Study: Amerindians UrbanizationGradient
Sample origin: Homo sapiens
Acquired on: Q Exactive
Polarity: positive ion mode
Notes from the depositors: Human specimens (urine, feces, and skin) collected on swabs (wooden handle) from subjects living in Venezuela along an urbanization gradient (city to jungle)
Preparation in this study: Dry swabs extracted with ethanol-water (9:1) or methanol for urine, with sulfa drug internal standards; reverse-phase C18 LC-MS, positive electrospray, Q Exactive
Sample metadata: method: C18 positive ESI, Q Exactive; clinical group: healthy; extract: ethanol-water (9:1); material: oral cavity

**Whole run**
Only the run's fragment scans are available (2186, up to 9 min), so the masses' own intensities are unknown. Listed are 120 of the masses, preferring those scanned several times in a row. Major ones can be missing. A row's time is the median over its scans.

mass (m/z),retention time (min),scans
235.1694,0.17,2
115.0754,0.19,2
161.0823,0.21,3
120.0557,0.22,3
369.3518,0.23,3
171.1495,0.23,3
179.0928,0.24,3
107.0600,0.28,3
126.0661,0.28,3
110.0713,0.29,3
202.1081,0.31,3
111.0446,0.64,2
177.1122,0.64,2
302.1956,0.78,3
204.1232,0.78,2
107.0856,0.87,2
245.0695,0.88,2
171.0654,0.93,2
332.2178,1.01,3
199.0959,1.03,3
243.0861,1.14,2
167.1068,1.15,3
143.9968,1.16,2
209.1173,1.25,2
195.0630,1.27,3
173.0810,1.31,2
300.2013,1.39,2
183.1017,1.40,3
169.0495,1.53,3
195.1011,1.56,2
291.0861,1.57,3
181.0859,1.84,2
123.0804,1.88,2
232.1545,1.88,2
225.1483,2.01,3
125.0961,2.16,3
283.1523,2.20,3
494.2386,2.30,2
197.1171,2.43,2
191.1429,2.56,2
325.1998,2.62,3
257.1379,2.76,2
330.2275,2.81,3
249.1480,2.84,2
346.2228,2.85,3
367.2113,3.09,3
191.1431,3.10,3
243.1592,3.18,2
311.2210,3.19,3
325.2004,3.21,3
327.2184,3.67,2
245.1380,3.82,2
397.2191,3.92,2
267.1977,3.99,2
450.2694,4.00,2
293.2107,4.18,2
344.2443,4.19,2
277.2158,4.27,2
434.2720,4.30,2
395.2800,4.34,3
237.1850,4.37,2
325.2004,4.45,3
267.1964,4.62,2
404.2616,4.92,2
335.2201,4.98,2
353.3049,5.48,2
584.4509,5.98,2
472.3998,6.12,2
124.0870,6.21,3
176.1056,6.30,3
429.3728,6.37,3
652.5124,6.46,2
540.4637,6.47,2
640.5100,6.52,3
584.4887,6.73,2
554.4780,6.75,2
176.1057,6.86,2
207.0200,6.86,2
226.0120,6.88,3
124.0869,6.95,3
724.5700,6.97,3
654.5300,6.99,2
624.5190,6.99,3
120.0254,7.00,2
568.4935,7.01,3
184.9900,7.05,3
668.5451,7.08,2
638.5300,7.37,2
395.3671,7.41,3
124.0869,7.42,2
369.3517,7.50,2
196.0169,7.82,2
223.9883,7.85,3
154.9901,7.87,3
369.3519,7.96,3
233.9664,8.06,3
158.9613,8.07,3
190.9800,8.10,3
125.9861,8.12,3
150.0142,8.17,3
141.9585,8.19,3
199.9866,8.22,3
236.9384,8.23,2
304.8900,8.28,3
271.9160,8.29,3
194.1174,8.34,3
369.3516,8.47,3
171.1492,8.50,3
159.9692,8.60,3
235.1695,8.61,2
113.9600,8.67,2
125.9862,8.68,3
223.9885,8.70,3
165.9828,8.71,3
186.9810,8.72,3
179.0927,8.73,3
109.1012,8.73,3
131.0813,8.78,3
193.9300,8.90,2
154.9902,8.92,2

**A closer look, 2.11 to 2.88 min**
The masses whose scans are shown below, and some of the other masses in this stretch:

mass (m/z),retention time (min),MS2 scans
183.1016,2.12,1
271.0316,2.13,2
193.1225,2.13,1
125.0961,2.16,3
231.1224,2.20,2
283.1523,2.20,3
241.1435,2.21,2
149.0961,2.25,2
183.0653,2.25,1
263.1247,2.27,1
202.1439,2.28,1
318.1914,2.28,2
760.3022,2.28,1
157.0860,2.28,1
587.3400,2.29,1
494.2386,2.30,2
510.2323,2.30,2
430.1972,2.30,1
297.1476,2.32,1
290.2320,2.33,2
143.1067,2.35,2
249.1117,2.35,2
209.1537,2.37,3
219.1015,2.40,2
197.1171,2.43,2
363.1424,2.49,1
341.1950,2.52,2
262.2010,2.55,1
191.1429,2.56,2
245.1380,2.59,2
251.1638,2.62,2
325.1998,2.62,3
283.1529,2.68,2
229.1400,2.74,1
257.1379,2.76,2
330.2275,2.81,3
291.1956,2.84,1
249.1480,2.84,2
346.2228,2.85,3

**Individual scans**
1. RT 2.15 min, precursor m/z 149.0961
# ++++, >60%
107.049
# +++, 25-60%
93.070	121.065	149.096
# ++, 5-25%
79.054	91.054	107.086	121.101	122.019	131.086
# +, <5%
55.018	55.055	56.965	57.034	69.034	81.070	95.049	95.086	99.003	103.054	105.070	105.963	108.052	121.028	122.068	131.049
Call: Ion formula C10H13O+; adduct and structure open.
Assigned peaks: 79.054 C6H7+ loss of C4H6O | 91.054 C7H7+ loss of C3H6O | 93.070 C7H9+ loss of C3H4O | 105.070 C8H9+ loss of C2H4O | 107.049 C7H7O+ loss of C3H6 | 107.086 C8H11+ loss of C2H2O | 121.065 C8H9O+ loss of C2H4 | 131.086 C10H11+ loss of H2O | 149.096 C10H13O+ precursor

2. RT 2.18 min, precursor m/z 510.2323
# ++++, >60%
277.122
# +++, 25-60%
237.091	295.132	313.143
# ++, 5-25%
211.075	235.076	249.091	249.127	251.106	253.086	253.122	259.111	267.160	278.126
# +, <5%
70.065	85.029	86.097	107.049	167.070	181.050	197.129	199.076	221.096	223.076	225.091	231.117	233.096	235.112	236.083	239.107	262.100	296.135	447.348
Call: Likely formula C25H32O10 ([M+NH4]+, ion C25H36NO10+).
Assigned peaks: 181.050 C9H9O4+ | 211.075 C14H11O2+ | 225.091 C15H13O2+ | 235.076 C16H11O2+ | 237.091 C16H13O2+ | 249.091 C17H13O2+ | 249.127 C18H17O+ | 251.106 C17H15O2+ | 253.086 C16H13O3+ | 253.122 C17H17O2+ | 259.111 C19H15O+ | 267.160 C15H23O4+ | 277.122 C19H17O2+ | 313.143 C19H21O4+ loss of C6H15NO6

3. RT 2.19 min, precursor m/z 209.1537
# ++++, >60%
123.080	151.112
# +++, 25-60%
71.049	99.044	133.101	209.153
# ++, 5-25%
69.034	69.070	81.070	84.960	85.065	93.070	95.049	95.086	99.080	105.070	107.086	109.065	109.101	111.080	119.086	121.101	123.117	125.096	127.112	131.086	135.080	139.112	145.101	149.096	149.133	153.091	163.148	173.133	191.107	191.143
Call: Ion formula C13H21O2+; adduct and structure open.
Assigned peaks: 69.034 C4H5O+ loss of C9H16O | 69.070 C5H9+ loss of C8H12O2 | 71.049 C4H7O+ loss of C9H14O | 81.070 C6H9+ loss of C7H12O2 | 85.065 C5H9O+ loss of C8H12O | 93.070 C7H9+ loss of C6H12O2 | 95.049 C6H7O+ loss of C7H14O | 95.086 C7H11+ loss of C6H10O2 | 99.044 C5H7O2+ loss of C8H14 | 99.080 C6H11O+ loss of C7H10O | 105.070 C8H9+ loss of C5H12O2 | 107.086 C8H11+ loss of C5H10O2 | 109.065 C7H9O+ loss of C6H12O | 109.101 C8H13+ loss of C5H8O2 | 111.080 C7H11O+ loss of C6H10O | 119.086 C9H11+ loss of C4H10O2 | 123.117 C9H15+ loss of C4H6O2 | 127.112 C8H15O+ loss of C5H6O | 131.086 C10H11+ | 135.080 C9H11O+ loss of C4H10O | 139.112 C9H15O+ loss of C4H6O | 145.101 C11H13+ | 149.096 C10H13O+ loss of C3H8O | 149.133 C11H17+ loss of C2H4O2 | 151.112 C10H15O+ loss of C3H6O | 153.091 C9H13O2+ loss of C4H8 | 163.148 C12H19+ loss of CH2O2 | 173.133 C13H17+ loss of 2 H2O | 191.143 C13H19O+ loss of H2O | 209.153 C13H21O2+ precursor

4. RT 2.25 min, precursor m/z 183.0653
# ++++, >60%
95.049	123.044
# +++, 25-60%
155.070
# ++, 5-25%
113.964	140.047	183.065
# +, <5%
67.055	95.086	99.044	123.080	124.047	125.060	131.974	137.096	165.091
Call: Likely formula C9H10O4 ([M+H]+, ion C9H11O4+).
Assigned peaks: 95.049 C6H7O+ loss of C3H4O3 | 123.044 C7H7O2+ loss of C2H4O2 | 140.047 C7H8O3+• | 155.070 C8H11O3+ loss of CO | 183.065 C9H11O4+ precursor
Ranked candidates for C9H10O4 [M+H]+: Syringaldehyde, COc1cc(C=O)cc(OC)c1O: 0.29 | 5-hydroxy-2,4-dimethoxybenzaldehyde, COc1cc(OC)c(C=O)cc1O: 0.03 | 4-hydroxy-2,5-dimethoxybenzaldehyde, COc1cc(C=O)c(OC)cc1O: 0.03 | none of these: 0.65

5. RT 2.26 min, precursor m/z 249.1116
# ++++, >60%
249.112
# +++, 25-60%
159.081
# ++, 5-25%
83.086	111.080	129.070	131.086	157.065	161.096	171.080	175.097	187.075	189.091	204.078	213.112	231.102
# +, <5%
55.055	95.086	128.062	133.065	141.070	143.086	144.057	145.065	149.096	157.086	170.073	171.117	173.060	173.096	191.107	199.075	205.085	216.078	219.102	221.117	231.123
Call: Ion formula C14H17O4+; adduct and structure open.
Assigned peaks: 55.055 C4H7+ loss of C10H10O4 | 83.086 C6H11+ loss of C8H6O4 | 95.086 C7H11+ loss of C7H6O4 | 111.080 C7H11O+ loss of C7H6O3 | 128.062 C10H8+• | 129.070 C10H9+ loss of C4H8O4 | 131.086 C10H11+ loss of C4H6O4 | 133.065 C9H9O+ loss of C5H8O3 | 141.070 C11H9+ loss of C3H8O4 | 143.086 C11H11+ loss of C3H6O4 | 144.057 C10H8O+• | 145.065 C10H9O+ loss of C4H8O3 | 149.096 C10H13O+ loss of C4H4O3 | 157.065 C11H9O+ loss of C3H8O3 | 157.086 C8H13O3+ loss of C6H4O | 159.081 C11H11O+ loss of C3H6O3 | 161.096 C11H13O+ loss of C3H4O3 | 171.080 C12H11O+ loss of C2H6O3 | 171.117 C13H15+ loss of CH2O4 | 173.060 C11H9O2+ loss of C3H8O2 | 173.096 C12H13O+ loss of C2H4O3 | 187.075 C12H11O2+ loss of C2H6O2 | 189.091 C12H13O2+ loss of C2H4O2 | 191.107 C12H15O2+ loss of C2H2O2 | 199.075 C13H11O2+ | 204.078 C12H12O3+• | 205.085 C12H13O3+ loss of C2H4O | 216.078 C13H12O3+• | 219.102 C13H15O3+ loss of CH2O | 221.117 C13H17O3+ loss of CO | 231.102 C14H15O3+ loss of H2O | 249.112 C14H17O4+ precursor

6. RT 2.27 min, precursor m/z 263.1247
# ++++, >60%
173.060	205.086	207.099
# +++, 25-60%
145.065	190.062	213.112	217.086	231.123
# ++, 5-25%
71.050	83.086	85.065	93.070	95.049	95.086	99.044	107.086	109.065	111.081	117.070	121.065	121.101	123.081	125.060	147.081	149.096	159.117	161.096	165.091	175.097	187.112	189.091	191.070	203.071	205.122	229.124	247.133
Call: Tentative composition C13H20NaO4+. Another ion of the same compound would help confirm this.

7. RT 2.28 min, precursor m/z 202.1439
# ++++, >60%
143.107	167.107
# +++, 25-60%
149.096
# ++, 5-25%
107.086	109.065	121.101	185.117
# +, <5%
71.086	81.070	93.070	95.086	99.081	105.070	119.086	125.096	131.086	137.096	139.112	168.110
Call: Likely formula C10H16O3 ([M+NH4]+, ion C10H20NO3+).
Assigned peaks: 107.086 C8H11+ | 109.065 C7H9O+ | 139.112 C9H15O+ loss of CH5NO2 | 143.107 C8H15O2+ loss of C2H5NO | 149.096 C10H13O+ loss of 2 H2O + NH3 | 167.107 C10H15O2+ loss of H2O + NH3 | 185.117 C10H17O3+ loss of NH3

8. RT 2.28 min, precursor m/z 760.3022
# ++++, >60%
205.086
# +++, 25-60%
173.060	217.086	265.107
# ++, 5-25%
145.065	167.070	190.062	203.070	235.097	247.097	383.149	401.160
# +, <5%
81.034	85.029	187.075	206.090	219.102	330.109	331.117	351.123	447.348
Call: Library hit: Eleutheroside E; C34H46O18; [M+NH4]+; COc1cc(C2OCC3C(c4cc(OC)c(OC5OC(CO)C(O)C(O)C5O)c(OC)c4)OCC23)cc(OC)c1OC1OC(CO)C(O)C(O)C1O. Stereochemistry is not determined. Compound class: Lignans, neolignans and related compounds > Lignan glycosides.
Assigned peaks: 167.070 C9H11O3+ | 173.060 C11H9O2+ | 190.062 C11H10O3+• | 203.070 C12H11O3+ | 205.086 C12H13O3+ | 217.086 C13H13O3+ | 219.102 C13H15O3+ | 235.097 C13H15O4+ | 247.097 C14H15O4+ | 265.107 C14H17O5+ | 331.117 C18H19O6+ | 351.123 C21H19O5+ | 383.149 C22H23O6+ | 401.160 C22H25O7+

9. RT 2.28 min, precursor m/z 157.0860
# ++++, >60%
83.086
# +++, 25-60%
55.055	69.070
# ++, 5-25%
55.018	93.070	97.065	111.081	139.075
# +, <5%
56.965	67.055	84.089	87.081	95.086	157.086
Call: Ion formula C8H13O3+; adduct and structure open.
Assigned peaks: 55.018 C3H3O+ loss of C5H10O2 | 55.055 C4H7+ loss of C4H6O3 | 69.070 C5H9+ loss of C3H4O3 | 83.086 C6H11+ loss of C2H2O3 | 87.081 C5H11O+ loss of C3H2O2 | 93.070 C7H9+ loss of CH2O2 + H2O | 97.065 C6H9O+ loss of C2H4O2 | 111.081 C7H11O+ loss of CH2O2 | 139.075 C8H11O2+ loss of H2O | 157.086 C8H13O3+ precursor

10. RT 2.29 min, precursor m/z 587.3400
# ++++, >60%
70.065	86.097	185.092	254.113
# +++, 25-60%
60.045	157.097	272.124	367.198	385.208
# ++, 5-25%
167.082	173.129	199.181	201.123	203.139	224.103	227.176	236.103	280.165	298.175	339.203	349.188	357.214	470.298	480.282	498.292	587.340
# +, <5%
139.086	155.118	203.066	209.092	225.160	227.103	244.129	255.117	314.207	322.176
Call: Likely formula C26H46N6O9 ([M+H]+, ion C26H47N6O9+). Class: Polypeptides.
Assigned peaks: 60.045 C2H6NO+ | 70.065 C4H8N+ | 86.097 C5H12N+ | 155.118 C8H15N2O+ | 157.097 C7H13N2O2+ | 167.082 C8H11N2O2+ | 173.129 C8H17N2O2+ | 185.092 C8H13N2O3+ | 199.181 C11H23N2O+ | 201.123 C9H17N2O3+ | 203.139 C9H19N2O3+ | 224.103 C10H14N3O3+ | 227.176 C12H23N2O2+ | 236.103 C11H14N3O3+ | 254.113 C11H16N3O4+ | 272.124 C11H18N3O5+ | 280.165 C14H22N3O3+ | 298.175 C14H24N3O4+ | 385.208 C17H29N4O6+ | 470.298 C22H40N5O6+ loss of C4H7NO3 | 480.282 C23H38N5O6+ loss of C3H9NO3 | 498.292 C23H40N5O7+ loss of C3H7NO2 | 587.340 C26H47N6O9+ precursor

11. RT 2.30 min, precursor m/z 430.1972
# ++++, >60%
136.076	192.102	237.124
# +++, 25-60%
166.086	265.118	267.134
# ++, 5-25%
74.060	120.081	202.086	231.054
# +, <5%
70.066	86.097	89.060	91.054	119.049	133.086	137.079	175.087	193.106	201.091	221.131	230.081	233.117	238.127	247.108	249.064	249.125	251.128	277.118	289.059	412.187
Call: Likely Tyr-Thr-Phe, CC(O)C(NC(=O)C(N)Cc1ccc(O)cc1)C(=O)NC(Cc1ccccc1)C(=O)O or a close isomer (C22H27N3O6, [M+H]+). Class: Carboxylic acids and derivatives.
Assigned peaks: 74.060 C3H8NO+ | 120.081 C8H10N+ | 136.076 C8H10NO+ | 166.086 C9H12NO2+ | 175.087 C10H11N2O+ | 192.102 C11H14NO2+ | 202.086 C12H12NO2+ | 233.117 C14H17O3+ loss of C8H11N3O3 | 237.124 C12H17N2O3+ loss of C10H11NO3 | 251.128 C14H19O4+ loss of C8H9N3O2 | 265.118 C13H17N2O4+ loss of C9H11NO2 | 267.134 C13H19N2O4+ loss of C9H9NO2 | 412.187 C22H26N3O5+ loss of H2O

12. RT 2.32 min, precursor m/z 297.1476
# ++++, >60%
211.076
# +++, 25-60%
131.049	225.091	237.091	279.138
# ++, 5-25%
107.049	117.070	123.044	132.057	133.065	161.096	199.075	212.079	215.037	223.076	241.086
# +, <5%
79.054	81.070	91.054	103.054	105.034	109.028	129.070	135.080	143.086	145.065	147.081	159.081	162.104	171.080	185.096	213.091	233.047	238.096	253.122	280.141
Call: Likely formula C19H20O3 ([M+H]+, ion C19H21O3+).
Assigned peaks: 81.070 C6H9+ | 107.049 C7H7O+ loss of C12H14O2 | 117.070 C9H9+ loss of C10H12O3 | 123.044 C7H7O2+ loss of C12H14O | 131.049 C9H7O+ loss of C10H14O2 | 132.057 C9H8O+• | 133.065 C9H9O+ loss of C10H12O2 | 145.065 C10H9O+ loss of C9H12O2 | 147.081 C10H11O+ loss of C9H10O2 | 161.096 C11H13O+ loss of C8H8O2 | 199.075 C13H11O2+ loss of C6H10O | 211.076 C14H11O2+ loss of C5H10O | 223.076 C15H11O2+ loss of C4H10O | 225.091 C15H13O2+ loss of C4H8O | 237.091 C16H13O2+ loss of C3H8O | 241.086 C15H13O3+ loss of C4H8 | 253.122 C17H17O2+ loss of C2H4O | 279.138 C19H19O2+ loss of H2O
Ranked candidates for C19H20O3 [M+H]+: Acerogenin L, O=C1CCCCc2ccc(cc2)Oc2cc(ccc2O)CC1: 0.06 | Oc1ccc2cc1Oc1ccc(cc1)CCC(O)CCC=C2 (in silico): 0.04 | none of these: 0.90

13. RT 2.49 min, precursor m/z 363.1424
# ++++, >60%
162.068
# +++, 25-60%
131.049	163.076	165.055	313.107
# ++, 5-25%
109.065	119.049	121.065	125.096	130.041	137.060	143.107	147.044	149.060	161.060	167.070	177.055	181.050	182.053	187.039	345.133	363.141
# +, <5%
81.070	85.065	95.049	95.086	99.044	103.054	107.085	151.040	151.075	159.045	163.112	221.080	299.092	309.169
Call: Tentative composition C19H23O7+. This scan alone may not settle the call.
Assigned peaks: 81.070 C6H9+ | 85.065 C5H9O+ | 95.049 C6H7O+ | 95.086 C7H11+ | 99.044 C5H7O2+ | 109.065 C7H9O+ | 119.049 C8H7O+ | 121.065 C8H9O+ | 131.049 C9H7O+ | 137.060 C8H9O2+ | 143.107 C8H15O2+ | 147.044 C9H7O2+ | 149.060 C9H9O2+ | 159.045 C10H7O2+ | 161.060 C10H9O2+ | 162.068 C10H10O2+• | 163.076 C10H11O2+ | 165.055 C9H9O3+ loss of C10H14O4 | 167.070 C9H11O3+ loss of C10H12O4 | 177.055 C10H9O3+ loss of C9H14O4 | 181.050 C9H9O4+ loss of C10H14O3 | 187.039 C11H7O3+ loss of C8H16O4 | 299.092 C17H15O5+ | 313.107 C18H17O5+ | 345.133 C19H21O6+ loss of H2O | 363.141 C19H23O7+ precursor

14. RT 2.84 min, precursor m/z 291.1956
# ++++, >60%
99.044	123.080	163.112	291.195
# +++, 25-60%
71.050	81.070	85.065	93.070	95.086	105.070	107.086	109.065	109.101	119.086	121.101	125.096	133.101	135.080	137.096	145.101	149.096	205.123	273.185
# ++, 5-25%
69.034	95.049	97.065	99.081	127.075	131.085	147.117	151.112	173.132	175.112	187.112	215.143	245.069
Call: Ion formula C18H27O3+; adduct and structure open.
Assigned peaks: 69.034 C4H5O+ | 71.050 C4H7O+ | 81.070 C6H9+ | 85.065 C5H9O+ | 93.070 C7H9+ loss of C11H18O3 | 95.049 C6H7O+ loss of C12H20O2 | 95.086 C7H11+ loss of C11H16O3 | 97.065 C6H9O+ loss of C12H18O2 | 99.044 C5H7O2+ loss of C13H20O | 99.081 C6H11O+ loss of C12H16O2 | 105.070 C8H9+ loss of C10H18O3 | 107.086 C8H11+ loss of C10H16O3 | 109.065 C7H9O+ loss of C11H18O2 | 109.101 C8H13+ loss of C10H14O3 | 119.086 C9H11+ loss of C9H16O3 | 127.075 C7H11O2+ loss of C11H16O | 131.085 C10H11+ loss of C8H16O3 | 135.080 C9H11O+ loss of C9H16O2 | 137.096 C9H13O+ loss of C9H14O2 | 145.101 C11H13+ loss of C7H14O3 | 147.117 C11H15+ loss of C7H12O3 | 149.096 C10H13O+ loss of C8H14O2 | 151.112 C10H15O+ loss of C8H12O2 | 163.112 C11H15O+ loss of C7H12O2 | 173.132 C13H17+ loss of C5H10O3 | 175.112 C12H15O+ loss of C6H12O2 | 187.112 C13H15O+ loss of C5H12O2 | 205.123 C13H17O2+ loss of C5H10O | 215.143 C15H19O+ loss of C3H8O2 | 273.185 C18H25O2+ loss of H2O | 291.195 C18H27O3+ precursor

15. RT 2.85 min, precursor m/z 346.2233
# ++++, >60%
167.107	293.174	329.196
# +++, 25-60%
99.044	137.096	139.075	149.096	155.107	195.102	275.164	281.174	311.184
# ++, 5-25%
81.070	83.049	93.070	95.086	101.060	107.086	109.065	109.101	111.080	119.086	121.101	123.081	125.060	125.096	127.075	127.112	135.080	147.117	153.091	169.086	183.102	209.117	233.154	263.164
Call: Likely formula C17H28O6 ([M+NH4]+, ion C17H32NO6+).
Assigned peaks: 81.070 C6H9+ | 83.049 C5H7O+ | 93.070 C7H9+ | 95.086 C7H11+ | 99.044 C5H7O2+ | 101.060 C5H9O2+ | 107.086 C8H11+ | 109.065 C7H9O+ | 109.101 C8H13+ | 111.080 C7H11O+ | 119.086 C9H11+ | 125.060 C7H9O2+ | 127.075 C7H11O2+ | 127.112 C8H15O+ | 135.080 C9H11O+ | 137.096 C9H13O+ | 139.075 C8H11O2+ | 147.117 C11H15+ | 149.096 C10H13O+ | 153.091 C9H13O2+ loss of C8H19NO4 | 155.107 C9H15O2+ loss of C8H17NO4 | 167.107 C10H15O2+ loss of C7H17NO4 | 169.086 C9H13O3+ loss of C8H19NO3 | 183.102 C10H15O3+ loss of C7H17NO3 | 233.154 C15H21O2+ | 263.164 C16H23O3+ | 275.164 C17H23O3+ | 281.174 C16H25O4+ | 293.174 C17H25O4+ loss of 2 H2O + NH3 | 311.184 C17H27O5+ loss of H2O + NH3 | 329.196 C17H29O6+ loss of NH3

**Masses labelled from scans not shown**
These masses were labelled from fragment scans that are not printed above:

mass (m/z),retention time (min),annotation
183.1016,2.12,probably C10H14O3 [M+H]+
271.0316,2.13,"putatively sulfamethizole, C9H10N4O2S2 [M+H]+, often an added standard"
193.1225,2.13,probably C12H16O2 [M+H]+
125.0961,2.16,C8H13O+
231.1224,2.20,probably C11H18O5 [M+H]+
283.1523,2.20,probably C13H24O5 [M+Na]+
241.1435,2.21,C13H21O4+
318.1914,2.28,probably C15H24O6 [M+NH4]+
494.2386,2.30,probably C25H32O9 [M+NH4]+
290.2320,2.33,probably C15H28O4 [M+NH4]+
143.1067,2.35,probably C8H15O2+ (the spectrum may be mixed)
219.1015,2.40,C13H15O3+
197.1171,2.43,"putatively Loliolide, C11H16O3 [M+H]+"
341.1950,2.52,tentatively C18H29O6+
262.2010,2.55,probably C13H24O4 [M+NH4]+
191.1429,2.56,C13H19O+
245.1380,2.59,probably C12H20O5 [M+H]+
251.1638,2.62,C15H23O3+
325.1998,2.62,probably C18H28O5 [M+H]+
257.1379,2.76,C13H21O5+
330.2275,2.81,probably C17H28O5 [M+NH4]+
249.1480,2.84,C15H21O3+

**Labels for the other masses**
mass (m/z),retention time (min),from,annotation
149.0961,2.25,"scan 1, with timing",probably [M+H-2H2O]+ of the molecule that gives 202.1439 (C10H16O3)
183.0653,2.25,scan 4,probably C9H10O4 [M+H]+
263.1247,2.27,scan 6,tentatively C13H20NaO4+
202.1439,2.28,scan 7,probably C10H16O3 [M+NH4]+
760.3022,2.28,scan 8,"putatively Eleutheroside E or an isomer, C34H46O18 [M+NH4]+"
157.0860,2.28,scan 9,C8H13O3+
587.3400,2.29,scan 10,probably C26H46N6O9 [M+H]+
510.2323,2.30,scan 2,probably C25H32O10 [M+NH4]+
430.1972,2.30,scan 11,"likely Tyr-Thr-Phe or an isomer, C22H27N3O6 [M+H]+"
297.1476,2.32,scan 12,probably C19H20O3 [M+H]+
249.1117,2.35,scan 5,C14H17O4+
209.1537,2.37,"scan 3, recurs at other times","C13H21O2+ (perhaps background, or a peak's tail)"
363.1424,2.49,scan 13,tentatively C19H23O7+
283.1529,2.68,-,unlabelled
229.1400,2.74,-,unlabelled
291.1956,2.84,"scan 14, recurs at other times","C18H27O3+ (perhaps background, or a peak's tail)"
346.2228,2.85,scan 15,probably C17H28O6 [M+NH4]+

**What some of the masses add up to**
- At 2.28 min, 2 masses probably come from one molecule, C10H16O3: 202.1439 [M+NH4]+ and 149.0961 [M+H-2H2O]+.